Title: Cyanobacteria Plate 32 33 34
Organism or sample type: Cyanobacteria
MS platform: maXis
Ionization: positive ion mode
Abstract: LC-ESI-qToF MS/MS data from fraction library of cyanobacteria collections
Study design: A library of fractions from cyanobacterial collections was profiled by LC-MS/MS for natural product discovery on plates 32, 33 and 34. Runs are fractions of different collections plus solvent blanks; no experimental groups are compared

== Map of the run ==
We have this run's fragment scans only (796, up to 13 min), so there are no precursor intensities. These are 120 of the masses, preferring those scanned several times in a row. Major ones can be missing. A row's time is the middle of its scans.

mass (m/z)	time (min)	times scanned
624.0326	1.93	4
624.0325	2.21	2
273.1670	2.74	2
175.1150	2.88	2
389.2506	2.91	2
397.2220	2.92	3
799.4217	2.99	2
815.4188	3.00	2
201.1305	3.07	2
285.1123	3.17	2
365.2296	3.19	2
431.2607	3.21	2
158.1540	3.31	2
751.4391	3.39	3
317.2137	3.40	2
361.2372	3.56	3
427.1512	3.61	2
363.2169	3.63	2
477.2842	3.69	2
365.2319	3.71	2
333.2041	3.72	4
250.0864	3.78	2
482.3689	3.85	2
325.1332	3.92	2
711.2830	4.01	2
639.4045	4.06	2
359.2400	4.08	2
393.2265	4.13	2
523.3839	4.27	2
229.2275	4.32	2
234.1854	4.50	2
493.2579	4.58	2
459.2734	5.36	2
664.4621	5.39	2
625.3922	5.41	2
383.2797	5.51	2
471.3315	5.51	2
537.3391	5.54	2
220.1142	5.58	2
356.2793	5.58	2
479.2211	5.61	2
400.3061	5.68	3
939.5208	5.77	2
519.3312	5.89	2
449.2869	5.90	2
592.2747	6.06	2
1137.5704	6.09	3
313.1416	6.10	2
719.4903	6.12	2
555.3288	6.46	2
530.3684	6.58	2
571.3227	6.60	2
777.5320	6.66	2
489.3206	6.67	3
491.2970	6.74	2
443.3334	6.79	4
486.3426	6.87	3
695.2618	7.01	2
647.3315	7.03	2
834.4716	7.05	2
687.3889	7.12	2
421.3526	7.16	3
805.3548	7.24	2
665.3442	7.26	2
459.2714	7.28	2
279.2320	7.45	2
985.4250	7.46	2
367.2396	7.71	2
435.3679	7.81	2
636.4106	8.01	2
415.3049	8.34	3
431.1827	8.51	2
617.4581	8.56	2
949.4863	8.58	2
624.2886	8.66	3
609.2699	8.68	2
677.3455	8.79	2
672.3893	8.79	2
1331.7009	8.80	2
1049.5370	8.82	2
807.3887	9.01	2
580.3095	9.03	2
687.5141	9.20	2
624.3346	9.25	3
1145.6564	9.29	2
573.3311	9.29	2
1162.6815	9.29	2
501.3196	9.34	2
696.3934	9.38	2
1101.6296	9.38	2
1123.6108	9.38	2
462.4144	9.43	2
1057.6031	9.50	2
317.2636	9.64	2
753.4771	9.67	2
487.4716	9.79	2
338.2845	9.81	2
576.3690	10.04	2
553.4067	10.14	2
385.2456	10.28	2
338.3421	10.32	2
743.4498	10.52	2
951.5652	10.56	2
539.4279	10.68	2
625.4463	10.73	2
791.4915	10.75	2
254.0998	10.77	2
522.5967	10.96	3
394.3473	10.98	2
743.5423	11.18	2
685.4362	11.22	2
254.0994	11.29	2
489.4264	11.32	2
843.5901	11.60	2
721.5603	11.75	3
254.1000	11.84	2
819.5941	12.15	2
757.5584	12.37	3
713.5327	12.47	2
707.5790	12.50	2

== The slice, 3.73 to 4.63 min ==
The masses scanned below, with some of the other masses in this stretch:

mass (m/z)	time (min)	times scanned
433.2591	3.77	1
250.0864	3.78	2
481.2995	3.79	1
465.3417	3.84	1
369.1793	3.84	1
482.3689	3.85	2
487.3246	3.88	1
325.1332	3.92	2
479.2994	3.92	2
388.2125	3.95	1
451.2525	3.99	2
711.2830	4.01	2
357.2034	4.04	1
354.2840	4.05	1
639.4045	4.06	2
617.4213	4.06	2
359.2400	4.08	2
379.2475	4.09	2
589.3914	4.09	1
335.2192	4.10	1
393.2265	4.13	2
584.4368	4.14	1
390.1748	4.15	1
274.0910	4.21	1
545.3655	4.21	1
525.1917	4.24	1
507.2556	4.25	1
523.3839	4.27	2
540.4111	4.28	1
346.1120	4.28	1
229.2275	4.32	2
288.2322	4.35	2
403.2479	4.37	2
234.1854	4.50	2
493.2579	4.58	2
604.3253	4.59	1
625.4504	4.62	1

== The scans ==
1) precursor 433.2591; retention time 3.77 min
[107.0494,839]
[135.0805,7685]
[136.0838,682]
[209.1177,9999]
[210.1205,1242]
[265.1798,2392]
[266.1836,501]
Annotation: [M+H]+ of C25H36O6; best candidate, uncertain: CCCCOCC(O)COc1ccc(C(C)(C)c2ccc(OCC(O)CO)cc2)cc1. (p = 0.52).
Peak assignments: 107.0494 = C7H7O+ | 135.0805 = C9H11O+ | 209.1177 = C12H17O3+ | 265.1798 = C16H25O3+ (loss of C9H12O3)
Structure candidates for C25H36O6 [M+H]+, most likely first: 52% CCCCOCC(O)COc1ccc(C(C)(C)c2ccc(OCC(O)CO)cc2)cc1 | 3% CC(C)COCC(O)COc1ccc(C(C)(C)c2ccc(OCC(O)CO)cc2)cc1 (in silico) | 45% something else

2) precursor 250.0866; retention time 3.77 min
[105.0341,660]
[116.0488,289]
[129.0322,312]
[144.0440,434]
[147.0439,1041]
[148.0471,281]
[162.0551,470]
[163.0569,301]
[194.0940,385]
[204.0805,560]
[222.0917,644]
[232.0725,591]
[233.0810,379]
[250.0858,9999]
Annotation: [M+H]+ of C16H11NO2; a weak lead is 2-phenyliminonaphthalene-1,4-dione, O=C1CC(=Nc2ccccc2)C(=O)c2ccccc21 or something close to it. (p = 0.56). Likely class: Naphthalenes.
Peak assignments: 105.0341 = C7H5O+ (loss of C9H7NO) | 116.0488 = C8H6N+ (loss of C8H6O2) | 144.0440 = C9H6NO+ (loss of C7H6O) | 147.0439 = C9H7O2+ (loss of C7H5N) | 162.0551 = C9H8NO2+ (loss of C7H4) | 204.0805 = C15H10N+ (loss of CH2O2) | 222.0917 = C15H12NO+ (loss of CO) | 250.0858 = precursor
Structure candidates for C16H11NO2 [M+H]+, most likely first: 36% 2-phenyliminonaphthalene-1,4-dione, O=C1CC(=Nc2ccccc2)C(=O)c2ccccc21 | 4% 4-(Phenylamino)naphthalene-1,2-dione, O=C1C=C(Nc2ccccc2)c2ccccc2C1=O | 4% 5-hydroxy-4-phenyliminonaphthalen-1-one, O=C1C=CC(=Nc2ccccc2)c2c(O)cccc21 | 3% 5-hydroxy-2-phenyliminonaphthalen-1-one, O=C1C(=Nc2ccccc2)C=Cc2c(O)cccc21 | 53% something else

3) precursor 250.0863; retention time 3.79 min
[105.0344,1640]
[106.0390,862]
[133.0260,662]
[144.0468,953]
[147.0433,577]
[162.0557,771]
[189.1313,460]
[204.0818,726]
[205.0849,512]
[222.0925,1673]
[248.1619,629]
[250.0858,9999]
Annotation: Likely 2-phenyliminonaphthalene-1,4-dione, O=C1CC(=Nc2ccccc2)C(=O)c2ccccc21 (C16H11NO2, [M+H]+). (p = 0.71).
Peak assignments: 105.0344 = C7H5O+ benzoyl | 147.0433 = C9H7O2+ (loss of C7H5N) | 162.0557 = C9H8NO2+ (loss of C7H4) | 204.0818 = C15H10N+ (loss of CH2O2) | 222.0925 = C15H12NO+ (loss of CO) | 250.0858 = precursor
Structure candidates for C16H11NO2 [M+H]+, most likely first: 71% 2-phenyliminonaphthalene-1,4-dione, O=C1CC(=Nc2ccccc2)C(=O)c2ccccc21 | 4% 2-Anilino-1,4-naphthoquinone, O=C1C=C(Nc2ccccc2)C(=O)c2ccccc21 | 25% something else

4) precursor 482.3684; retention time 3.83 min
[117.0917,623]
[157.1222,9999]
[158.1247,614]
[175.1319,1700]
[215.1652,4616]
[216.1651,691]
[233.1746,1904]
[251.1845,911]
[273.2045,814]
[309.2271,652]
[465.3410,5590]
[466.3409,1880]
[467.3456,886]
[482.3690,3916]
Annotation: Ion C24H52NO8+, likely [M+NH4]+ of C24H48O8; structure open. (p = 0.97).
Peak assignments: 117.0917 = C6H13O2+ | 157.1222 = C9H17O2+ | 175.1319 = C9H19O3+ | 215.1652 = C12H23O3+ | 233.1746 = C12H25O4+ | 251.1845 = C12H27O5+ | 309.2271 = C15H33O6+ (loss of C9H19NO2) | 465.3410 = C24H49O8+ (loss of NH3) | 482.3690 = precursor
Structure candidates for C24H48O8 [M+NH4]+, most likely first: 10% CCC(C)(C)C(=O)OCCCOCCCOCCCOCCCOCCCOCCCO | 9% C=CCOCC(C)OCC(C)OCC(C)OCC(C)OCC(C)OCC(C)OCC(C)O (in silico) | 81% something else

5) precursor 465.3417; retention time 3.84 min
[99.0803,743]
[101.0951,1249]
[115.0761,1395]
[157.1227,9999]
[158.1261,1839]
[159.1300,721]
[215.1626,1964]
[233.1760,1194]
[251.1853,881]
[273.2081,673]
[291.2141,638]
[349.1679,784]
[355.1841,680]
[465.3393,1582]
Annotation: Elutes with scan 4, and together they fit one molecule, C24H48O8, as [M+NH4]+ there and [M+H]+ here. That would make the ion C24H49O8+.
Peak assignments: 99.0803 = C6H11O+ | 101.0951 = C6H13O+ | 115.0761 = C6H11O2+ | 157.1227 = C9H17O2+ | 215.1626 = C12H23O3+ | 233.1760 = C12H25O4+ | 251.1853 = C12H27O5+ | 465.3393 = precursor

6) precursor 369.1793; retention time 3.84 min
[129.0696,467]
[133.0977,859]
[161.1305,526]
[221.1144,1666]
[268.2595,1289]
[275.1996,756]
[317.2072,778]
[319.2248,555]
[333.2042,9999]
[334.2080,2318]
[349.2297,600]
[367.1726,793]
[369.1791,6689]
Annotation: Ion C18H31ClNaO4+, likely [M+Na]+ of C18H31ClO4; structure open. (p = 0.95).
Peak assignments: 129.0696 = C10H9+ | 221.1144 = C11H18NaO3+ (loss of C7H13ClO) | 317.2072 = C18H30NaO3+ (loss of HClO) | 333.2042 = C18H30NaO4+ (loss of HCl)

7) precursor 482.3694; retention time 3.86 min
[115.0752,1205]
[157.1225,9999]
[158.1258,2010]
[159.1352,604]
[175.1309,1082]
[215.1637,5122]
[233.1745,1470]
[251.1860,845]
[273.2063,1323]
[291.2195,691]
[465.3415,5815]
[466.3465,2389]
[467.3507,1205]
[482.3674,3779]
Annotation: Ion C24H52NO8+, likely [M+NH4]+ of C24H48O8; structure open. (p = 0.97).
Peak assignments: 115.0752 = C6H11O2+ | 157.1225 = C9H17O2+ | 215.1637 = C12H23O3+ | 233.1745 = C12H25O4+ | 251.1860 = C12H27O5+ | 465.3415 = C24H49O8+ (loss of NH3) | 482.3674 = precursor
Structure candidates for C24H48O8 [M+NH4]+, most likely first: 10% CCC(C)(C)C(=O)OCCCOCCCOCCCOCCCOCCCOCCCO | 9% C=CCOCC(C)OCC(C)OCC(C)OCC(C)OCC(C)OCC(C)OCC(C)O (in silico) | 81% something else

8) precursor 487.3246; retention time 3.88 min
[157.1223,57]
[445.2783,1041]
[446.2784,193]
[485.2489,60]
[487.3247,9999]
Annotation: Comes out with scan 4, and together they fit one molecule, C24H48O8, as [M+NH4]+ there and [M+Na]+ here. That would make the ion C24H48NaO8+.
Peak assignments: 157.1223 = C9H17O2+ | 445.2783 = C21H42NaO8+ (loss of C3H6) | 487.3247 = precursor

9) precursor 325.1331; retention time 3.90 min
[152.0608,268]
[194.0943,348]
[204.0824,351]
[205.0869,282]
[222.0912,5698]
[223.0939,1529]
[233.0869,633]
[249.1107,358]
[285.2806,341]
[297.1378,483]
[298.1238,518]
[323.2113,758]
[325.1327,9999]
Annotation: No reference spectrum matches. Tentative formulas, best first: C14H21N4O3S+, score 0.16.

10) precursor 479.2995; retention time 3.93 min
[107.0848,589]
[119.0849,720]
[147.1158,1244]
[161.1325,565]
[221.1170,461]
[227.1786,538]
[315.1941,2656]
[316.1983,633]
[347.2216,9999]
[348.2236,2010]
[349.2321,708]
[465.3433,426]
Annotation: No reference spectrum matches. Formula: undetermined. Fragments with one fitting formula: 161.1325 C12H17+, 119.0849 C9H11+, 107.0848 C8H11+.

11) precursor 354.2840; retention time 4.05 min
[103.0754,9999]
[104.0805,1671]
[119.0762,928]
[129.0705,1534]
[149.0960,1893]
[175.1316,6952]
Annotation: Ion C17H40NO6+, likely [M+NH4]+ of C17H36O6; structure open. (p = 0.73). Likely class: Organooxygen compounds.
Peak assignments: 103.0754 = C5H11O2+ | 129.0705 = C10H9+ | 149.0960 = C10H13O+ | 175.1316 = C9H19O3+
Structure candidates for C17H36O6 [M+NH4]+, most likely first: 52% CCCCOCCOCCOCOCCOCCOCCCC | 8% CC(C)COCCOCCOCOCCOCCOCC(C)C | 40% something else

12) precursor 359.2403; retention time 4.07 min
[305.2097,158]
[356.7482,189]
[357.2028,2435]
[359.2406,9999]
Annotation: Elutes with scan 11, and together they fit one molecule, C17H36O6, as [M+NH4]+ there and [M+Na]+ here. The ion is then C17H36NaO6+.

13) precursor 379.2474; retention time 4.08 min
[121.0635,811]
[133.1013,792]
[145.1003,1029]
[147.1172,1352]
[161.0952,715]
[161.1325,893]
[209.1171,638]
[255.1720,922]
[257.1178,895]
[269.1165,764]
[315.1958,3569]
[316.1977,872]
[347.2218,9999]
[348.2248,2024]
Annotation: Ion C22H35O5+, likely [M+H]+ of C22H34O5; structure open. (p = 0.81).
Peak assignments: 133.1013 = C10H13+ | 145.1003 = C11H13+ | 147.1172 = C11H15+ | 161.0952 = C11H13O+ | 161.1325 = C12H17+ | 209.1171 = C12H17O3+ (loss of C10H18O2) | 315.1958 = C20H27O3+ | 347.2218 = C21H31O4+ (loss of CH4O)

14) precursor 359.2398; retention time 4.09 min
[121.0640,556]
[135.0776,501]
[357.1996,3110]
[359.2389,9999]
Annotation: Comes out with scan 11, and the two masses fit one molecule, C17H36O6, as [M+NH4]+ there and [M+Na]+ here. So this ion is probably C17H36NaO6+.

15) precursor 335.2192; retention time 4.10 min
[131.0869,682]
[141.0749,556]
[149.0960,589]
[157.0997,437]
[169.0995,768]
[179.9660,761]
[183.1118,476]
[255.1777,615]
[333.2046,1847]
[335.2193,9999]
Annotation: Composition C18H32NaO4+; not identified further.

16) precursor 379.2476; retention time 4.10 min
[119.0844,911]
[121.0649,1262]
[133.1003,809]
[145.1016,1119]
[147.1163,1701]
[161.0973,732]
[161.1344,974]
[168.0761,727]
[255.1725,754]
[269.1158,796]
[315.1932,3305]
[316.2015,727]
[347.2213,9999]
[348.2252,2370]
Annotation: Ion C22H35O5+, likely [M+H]+ of C22H34O5; structure open. (p = 0.81).
Peak assignments: 119.0844 = C9H11+ | 121.0649 = C8H9O+ | 133.1003 = C10H13+ | 145.1016 = C11H13+ | 147.1163 = C11H15+ | 315.1932 = C20H27O3+ | 347.2213 = C21H31O4+ (loss of CH4O)

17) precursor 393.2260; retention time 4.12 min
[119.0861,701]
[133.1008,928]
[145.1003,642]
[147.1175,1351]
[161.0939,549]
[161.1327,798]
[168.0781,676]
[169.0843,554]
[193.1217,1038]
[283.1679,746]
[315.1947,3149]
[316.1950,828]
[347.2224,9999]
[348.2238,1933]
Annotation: Ion C22H33O6+, likely [M+H]+ of C22H32O6; structure open. (p = 0.85).
Peak assignments: 119.0861 = C9H11+ | 133.1008 = C10H13+ | 145.1003 = C11H13+ | 147.1175 = C11H15+ | 161.1327 = C12H17+ | 193.1217 = C12H17O2+ | 283.1679 = C19H23O2+ | 315.1947 = C20H27O3+ (loss of C2H6O3) | 347.2224 = C21H31O4+ (loss of CH2O2)

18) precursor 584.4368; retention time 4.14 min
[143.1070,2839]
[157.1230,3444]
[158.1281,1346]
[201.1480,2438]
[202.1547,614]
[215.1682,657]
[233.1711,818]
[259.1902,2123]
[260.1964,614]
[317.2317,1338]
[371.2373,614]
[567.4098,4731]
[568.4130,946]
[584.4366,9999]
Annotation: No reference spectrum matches. Formula: undetermined. Mass differences fit NH3 to 567.4098. Fragments with one fitting formula: 157.1230 C9H17O2+, 143.1070 C8H15O2+.

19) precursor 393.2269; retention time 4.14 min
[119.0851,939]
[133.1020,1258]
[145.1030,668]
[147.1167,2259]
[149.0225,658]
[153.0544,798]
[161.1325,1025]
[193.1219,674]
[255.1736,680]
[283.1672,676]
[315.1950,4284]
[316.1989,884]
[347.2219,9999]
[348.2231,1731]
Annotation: Ion C22H33O6+, likely [M+H]+ of C22H32O6; structure open. (p = 0.85).
Peak assignments: 119.0851 = C9H11+ | 133.1020 = C10H13+ | 147.1167 = C11H15+ | 149.0225 = C8H5O3+ | 153.0544 = C8H9O3+ | 161.1325 = C12H17+ | 193.1219 = C12H17O2+ | 255.1736 = C18H23O+ (loss of C4H10O5) | 283.1672 = C19H23O2+ | 315.1950 = C20H27O3+ (loss of C2H6O3) | 347.2219 = C21H31O4+ (loss of CH2O2)

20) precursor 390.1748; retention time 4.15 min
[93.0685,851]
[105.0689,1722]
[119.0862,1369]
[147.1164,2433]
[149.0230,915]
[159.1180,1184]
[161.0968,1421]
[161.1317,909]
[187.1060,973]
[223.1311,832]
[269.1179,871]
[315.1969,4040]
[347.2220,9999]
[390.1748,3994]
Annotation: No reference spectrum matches. Formula: undetermined. Fragments with one fitting formula: 161.1317 C12H17+, 147.1164 C11H15+, 119.0862 C9H11+.

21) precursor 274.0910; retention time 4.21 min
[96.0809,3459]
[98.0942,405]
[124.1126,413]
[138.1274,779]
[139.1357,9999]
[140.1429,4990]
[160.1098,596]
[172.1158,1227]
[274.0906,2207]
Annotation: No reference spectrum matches. Formula: undetermined. Fragments with one fitting formula: 96.0809 C6H10N+.

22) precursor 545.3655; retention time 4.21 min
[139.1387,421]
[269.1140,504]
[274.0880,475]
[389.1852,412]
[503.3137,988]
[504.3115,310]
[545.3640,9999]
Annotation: Composition C27H54NaO9+; not identified further. This ion alone may not settle the call.

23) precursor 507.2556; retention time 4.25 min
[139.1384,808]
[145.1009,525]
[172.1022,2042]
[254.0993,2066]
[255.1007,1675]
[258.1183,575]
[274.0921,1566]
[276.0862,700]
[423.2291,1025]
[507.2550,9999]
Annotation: Ion formula probably C25H40NaO9+. This ion alone may not settle the call.

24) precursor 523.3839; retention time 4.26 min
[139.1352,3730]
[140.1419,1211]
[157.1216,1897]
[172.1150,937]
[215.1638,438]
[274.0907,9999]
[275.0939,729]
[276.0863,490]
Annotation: Composition C27H55O9+; not identified further. This ion alone may not settle the call. Much of the strong signal is not assigned to this ion.

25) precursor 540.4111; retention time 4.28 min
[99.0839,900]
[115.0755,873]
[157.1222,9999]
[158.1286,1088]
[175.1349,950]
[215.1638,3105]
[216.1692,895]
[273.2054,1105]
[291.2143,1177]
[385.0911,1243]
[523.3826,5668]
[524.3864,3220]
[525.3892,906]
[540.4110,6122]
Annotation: Ion C27H58NO9+, likely [M+NH4]+ of C27H54O9; structure open. (p = 0.94).
Peak assignments: 115.0755 = C6H11O2+ | 157.1222 = C9H17O2+ | 215.1638 = C12H23O3+ | 273.2054 = C15H29O4+ | 523.3826 = C27H55O9+ (loss of NH3) | 540.4110 = precursor
Structure candidates for C27H54O9 [M+NH4]+, most likely first: 14% C=CCOCC(C)OCC(C)OCC(C)OCC(C)OCC(C)OCC(C)OCC(C)OCC(C)O (in silico) | 8% CCC(C)(C)C(=O)OCCCOCCCOCCCOCCCOCCCOCCCOCCCO | 6% C=CCOC(C)COC(C)COC(C)COC(C)COC(C)COC(C)COC(C)COC(C)CO (in silico) | 72% something else

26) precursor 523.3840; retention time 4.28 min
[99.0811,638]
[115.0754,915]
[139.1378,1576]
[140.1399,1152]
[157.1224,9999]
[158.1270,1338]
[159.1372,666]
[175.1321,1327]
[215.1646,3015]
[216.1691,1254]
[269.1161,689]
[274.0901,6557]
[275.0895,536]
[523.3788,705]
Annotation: Elutes with scan 25, and together they fit one molecule, C27H54O9, as [M+NH4]+ there and [M+H]+ here. So this ion is probably C27H55O9+.
Peak assignments: 99.0811 = C6H11O+ | 115.0754 = C6H11O2+ | 157.1224 = C9H17O2+ | 159.1372 = C9H19O2+ | 175.1321 = C9H19O3+ | 215.1646 = C12H23O3+ | 523.3788 = precursor

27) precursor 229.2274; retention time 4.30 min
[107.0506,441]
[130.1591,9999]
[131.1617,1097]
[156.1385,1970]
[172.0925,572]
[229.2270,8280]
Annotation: Ion C13H29N2O+, likely [M+H]+ of C13H28N2O; structure open. (p = 1.00).
Peak assignments: 130.1591 = C8H20N+ (loss of C5H9NO) | 156.1385 = C9H18NO+ (loss of C4H11N) | 229.2270 = precursor
Structure candidates for C13H28N2O [M+H]+, most likely first: 14% 1,1,3-tributylurea, CCCCNC(=O)N(CCCC)CCCC | 86% something else

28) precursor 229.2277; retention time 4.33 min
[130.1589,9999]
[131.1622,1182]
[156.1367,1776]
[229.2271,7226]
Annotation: Ion C13H29N2O+, likely [M+H]+ of C13H28N2O; structure open. (p = 1.00).
Peak assignments: 130.1589 = C8H20N+ (loss of C5H9NO) | 229.2271 = precursor
Structure candidates for C13H28N2O [M+H]+, most likely first: 14% 1,1,3-tributylurea, CCCCNC(=O)N(CCCC)CCCC | 86% something else

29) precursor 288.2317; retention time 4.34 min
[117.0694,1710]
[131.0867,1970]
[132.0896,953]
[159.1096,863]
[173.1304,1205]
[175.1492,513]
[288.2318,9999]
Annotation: Composition C19H30NO+; not identified further. This scan alone may not settle the call.

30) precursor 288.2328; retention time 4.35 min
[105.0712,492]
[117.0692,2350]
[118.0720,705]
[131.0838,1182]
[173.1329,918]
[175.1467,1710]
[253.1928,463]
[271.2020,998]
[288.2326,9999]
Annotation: Composition C19H30NO+; not identified further. This scan alone may not settle the call.

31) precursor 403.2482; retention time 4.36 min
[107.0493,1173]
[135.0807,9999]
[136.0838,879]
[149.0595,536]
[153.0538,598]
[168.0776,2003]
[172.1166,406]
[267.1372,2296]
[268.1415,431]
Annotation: Ion formula probably C24H35O5+. (p = 0.61).
Peak assignments: 107.0493 = C7H7O+ | 135.0807 = C9H11O+ | 149.0595 = C9H9O2+ | 153.0538 = C8H9O3+ | 168.0776 = C9H12O3+•

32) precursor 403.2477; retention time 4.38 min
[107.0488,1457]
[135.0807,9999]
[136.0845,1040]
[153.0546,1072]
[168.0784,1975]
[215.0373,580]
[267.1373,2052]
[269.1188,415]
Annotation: Ion formula probably C24H35O5+. (p = 0.61).
Peak assignments: 107.0488 = C7H7O+ | 135.0807 = C9H11O+ | 153.0546 = C8H9O3+ | 168.0784 = C9H12O3+•

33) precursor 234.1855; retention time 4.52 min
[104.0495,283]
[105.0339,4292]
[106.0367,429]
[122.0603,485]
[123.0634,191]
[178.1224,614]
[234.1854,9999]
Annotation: [M+H]+ of C15H23NO; best candidate, uncertain: N,N-dibutylbenzamide, CCCCN(CCCC)C(=O)c1ccccc1. (p = 0.51). Likely class: Benzene and substituted derivatives.
Peak assignments: 104.0495 = C7H6N+ (loss of C8H18O) | 105.0339 = C7H5O+ (loss of C8H19N) | 122.0603 = C7H8NO+ (loss of C8H16) | 178.1224 = C11H16NO+ (loss of C4H8) | 234.1854 = precursor
Structure candidates for C15H23NO [M+H]+, most likely first: 51% N,N-dibutylbenzamide, CCCCN(CCCC)C(=O)c1ccccc1 | 49% something else

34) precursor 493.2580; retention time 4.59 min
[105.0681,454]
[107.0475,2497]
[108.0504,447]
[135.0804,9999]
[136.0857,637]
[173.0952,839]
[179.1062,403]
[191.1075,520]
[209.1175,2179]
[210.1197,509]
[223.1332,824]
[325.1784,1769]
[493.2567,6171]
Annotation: Ion C30H37O6+, likely [M+H]+ of C30H36O6; structure open. (p = 0.90).
Peak assignments: 135.0804 = C9H11O+ | 173.0952 = C12H13O+ | 179.1062 = C11H15O2+ | 191.1075 = C12H15O2+ | 209.1175 = C12H17O3+ | 223.1332 = C13H19O3+ | 325.1784 = C21H25O3+ (loss of C9H12O3) | 493.2567 = precursor
Structure candidates for C30H36O6 [M+H]+, most likely first: 18% C=C(C)c1ccc(OCC(O)COc2ccc(C(C)(C)c3ccc(OCC(O)CO)cc3)cc2)cc1 (in silico) | 82% something else

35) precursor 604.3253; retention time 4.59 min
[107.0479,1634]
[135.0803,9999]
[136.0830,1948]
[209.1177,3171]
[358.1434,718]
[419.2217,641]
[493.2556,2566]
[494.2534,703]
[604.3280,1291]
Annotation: Likely CC(C)(c1ccc(O)cc1)c1ccc(OCC(O)COc2ccc(C(C)(C)c3ccc(OCC(O)CO)cc3)cc2)cc1 (C36H42O7, [M+NH4]+). (p = 0.74). Likely class: Benzene and substituted derivatives.
Peak assignments: 135.0803 = C9H11O+ (piece *C(C)(C)c1ccc(O)cc1) | 209.1177 = C12H17O3+ (piece *C(C)(C)c1ccc(OCC(O)CO)cc1) | 358.1434 = C23H20NO3+ | 419.2217 = C27H31O4+ (loss of C9H15NO3) | 493.2556 = C30H37O6+ (loss of C6H9NO) | 494.2534 = C29H36NO6+ (loss of C7H10O) | 604.3280 = precursor
Structure candidates for C36H42O7 [M+NH4]+, most likely first: 74% CC(C)(c1ccc(O)cc1)c1ccc(OCC(O)COc2ccc(C(C)(C)c3ccc(OCC(O)CO)cc3)cc2)cc1 | 4% CC(C)(c1ccc(OCC(O)CO)cc1)c1ccc(Oc2ccc(C(C)(C)c3ccc(OCC(O)CO)cc3)cc2)cc1 | 22% something else

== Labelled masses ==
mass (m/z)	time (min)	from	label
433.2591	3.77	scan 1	tentatively CCCCOCC(O)COc1ccc(C(C)(C)c2ccc(OCC(O)CO)cc2)cc1, C25H36O6 [M+H]+
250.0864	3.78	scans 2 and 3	likely 2-phenyliminonaphthalene-1,4-dione, C16H11NO2 [M+H]+
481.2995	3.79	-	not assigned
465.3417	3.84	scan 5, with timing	probably [M+H]+ of the molecule that gives 482.3689 (C24H48O8)
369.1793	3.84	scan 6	probably C18H31ClO4 [M+Na]+
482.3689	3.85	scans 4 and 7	probably C24H48O8 [M+NH4]+
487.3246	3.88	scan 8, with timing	probably [M+Na]+ of the molecule that gives 482.3689 (C24H48O8)
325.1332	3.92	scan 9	not assigned
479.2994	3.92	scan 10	not assigned
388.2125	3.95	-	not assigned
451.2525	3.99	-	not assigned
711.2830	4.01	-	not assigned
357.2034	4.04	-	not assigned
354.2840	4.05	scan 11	probably C17H36O6 [M+NH4]+
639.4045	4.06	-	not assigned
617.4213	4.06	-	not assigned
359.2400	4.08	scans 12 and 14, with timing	probably [M+Na]+ of the molecule that gives 354.2840 (C17H36O6)
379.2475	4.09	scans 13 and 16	probably C22H34O5 [M+H]+
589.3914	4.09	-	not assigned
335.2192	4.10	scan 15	probably C18H32NaO4+
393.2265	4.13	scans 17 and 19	probably C22H32O6 [M+H]+
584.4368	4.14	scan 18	not assigned
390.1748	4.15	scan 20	not assigned
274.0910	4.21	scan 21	not assigned
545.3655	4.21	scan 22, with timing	probably [M+Na]+ of the molecule that gives 540.4111 (C27H54O9)
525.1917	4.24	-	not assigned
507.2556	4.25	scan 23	tentatively C25H40NaO9+
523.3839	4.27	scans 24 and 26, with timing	probably [M+H]+ of the molecule that gives 540.4111 (C27H54O9)
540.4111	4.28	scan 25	probably C27H54O9 [M+NH4]+
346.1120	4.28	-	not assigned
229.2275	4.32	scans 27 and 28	probably C13H28N2O [M+H]+
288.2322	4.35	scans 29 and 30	probably C19H30NO+
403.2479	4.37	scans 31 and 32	tentatively C24H35O5+
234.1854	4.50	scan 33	tentatively N,N-dibutylbenzamide, C15H23NO [M+H]+, usually a lab contaminant
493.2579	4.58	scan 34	probably C30H36O6 [M+H]+
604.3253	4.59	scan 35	likely CC(C)(c1ccc(O)cc1)c1ccc(OCC(O)COc2ccc(C(C)(C)c3ccc(OCC(O)CO)cc3)cc2)cc1, C36H42O7 [M+NH4]+, usually a lab contaminant
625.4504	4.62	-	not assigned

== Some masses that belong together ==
- At 3.85 min, 3 masses probably come from one molecule, C24H48O8: 482.3689 [M+NH4]+, 465.3417 [M+H]+ and 487.3246 [M+Na]+.
- At 4.05 min, 2 masses probably come from one molecule, C17H36O6: 354.2840 [M+NH4]+ and 359.2400 [M+Na]+.
- At 4.28 min, 3 masses probably come from one molecule, C27H54O9: 540.4111 [M+NH4]+, 523.3839 [M+H]+ and 545.3655 [M+Na]+.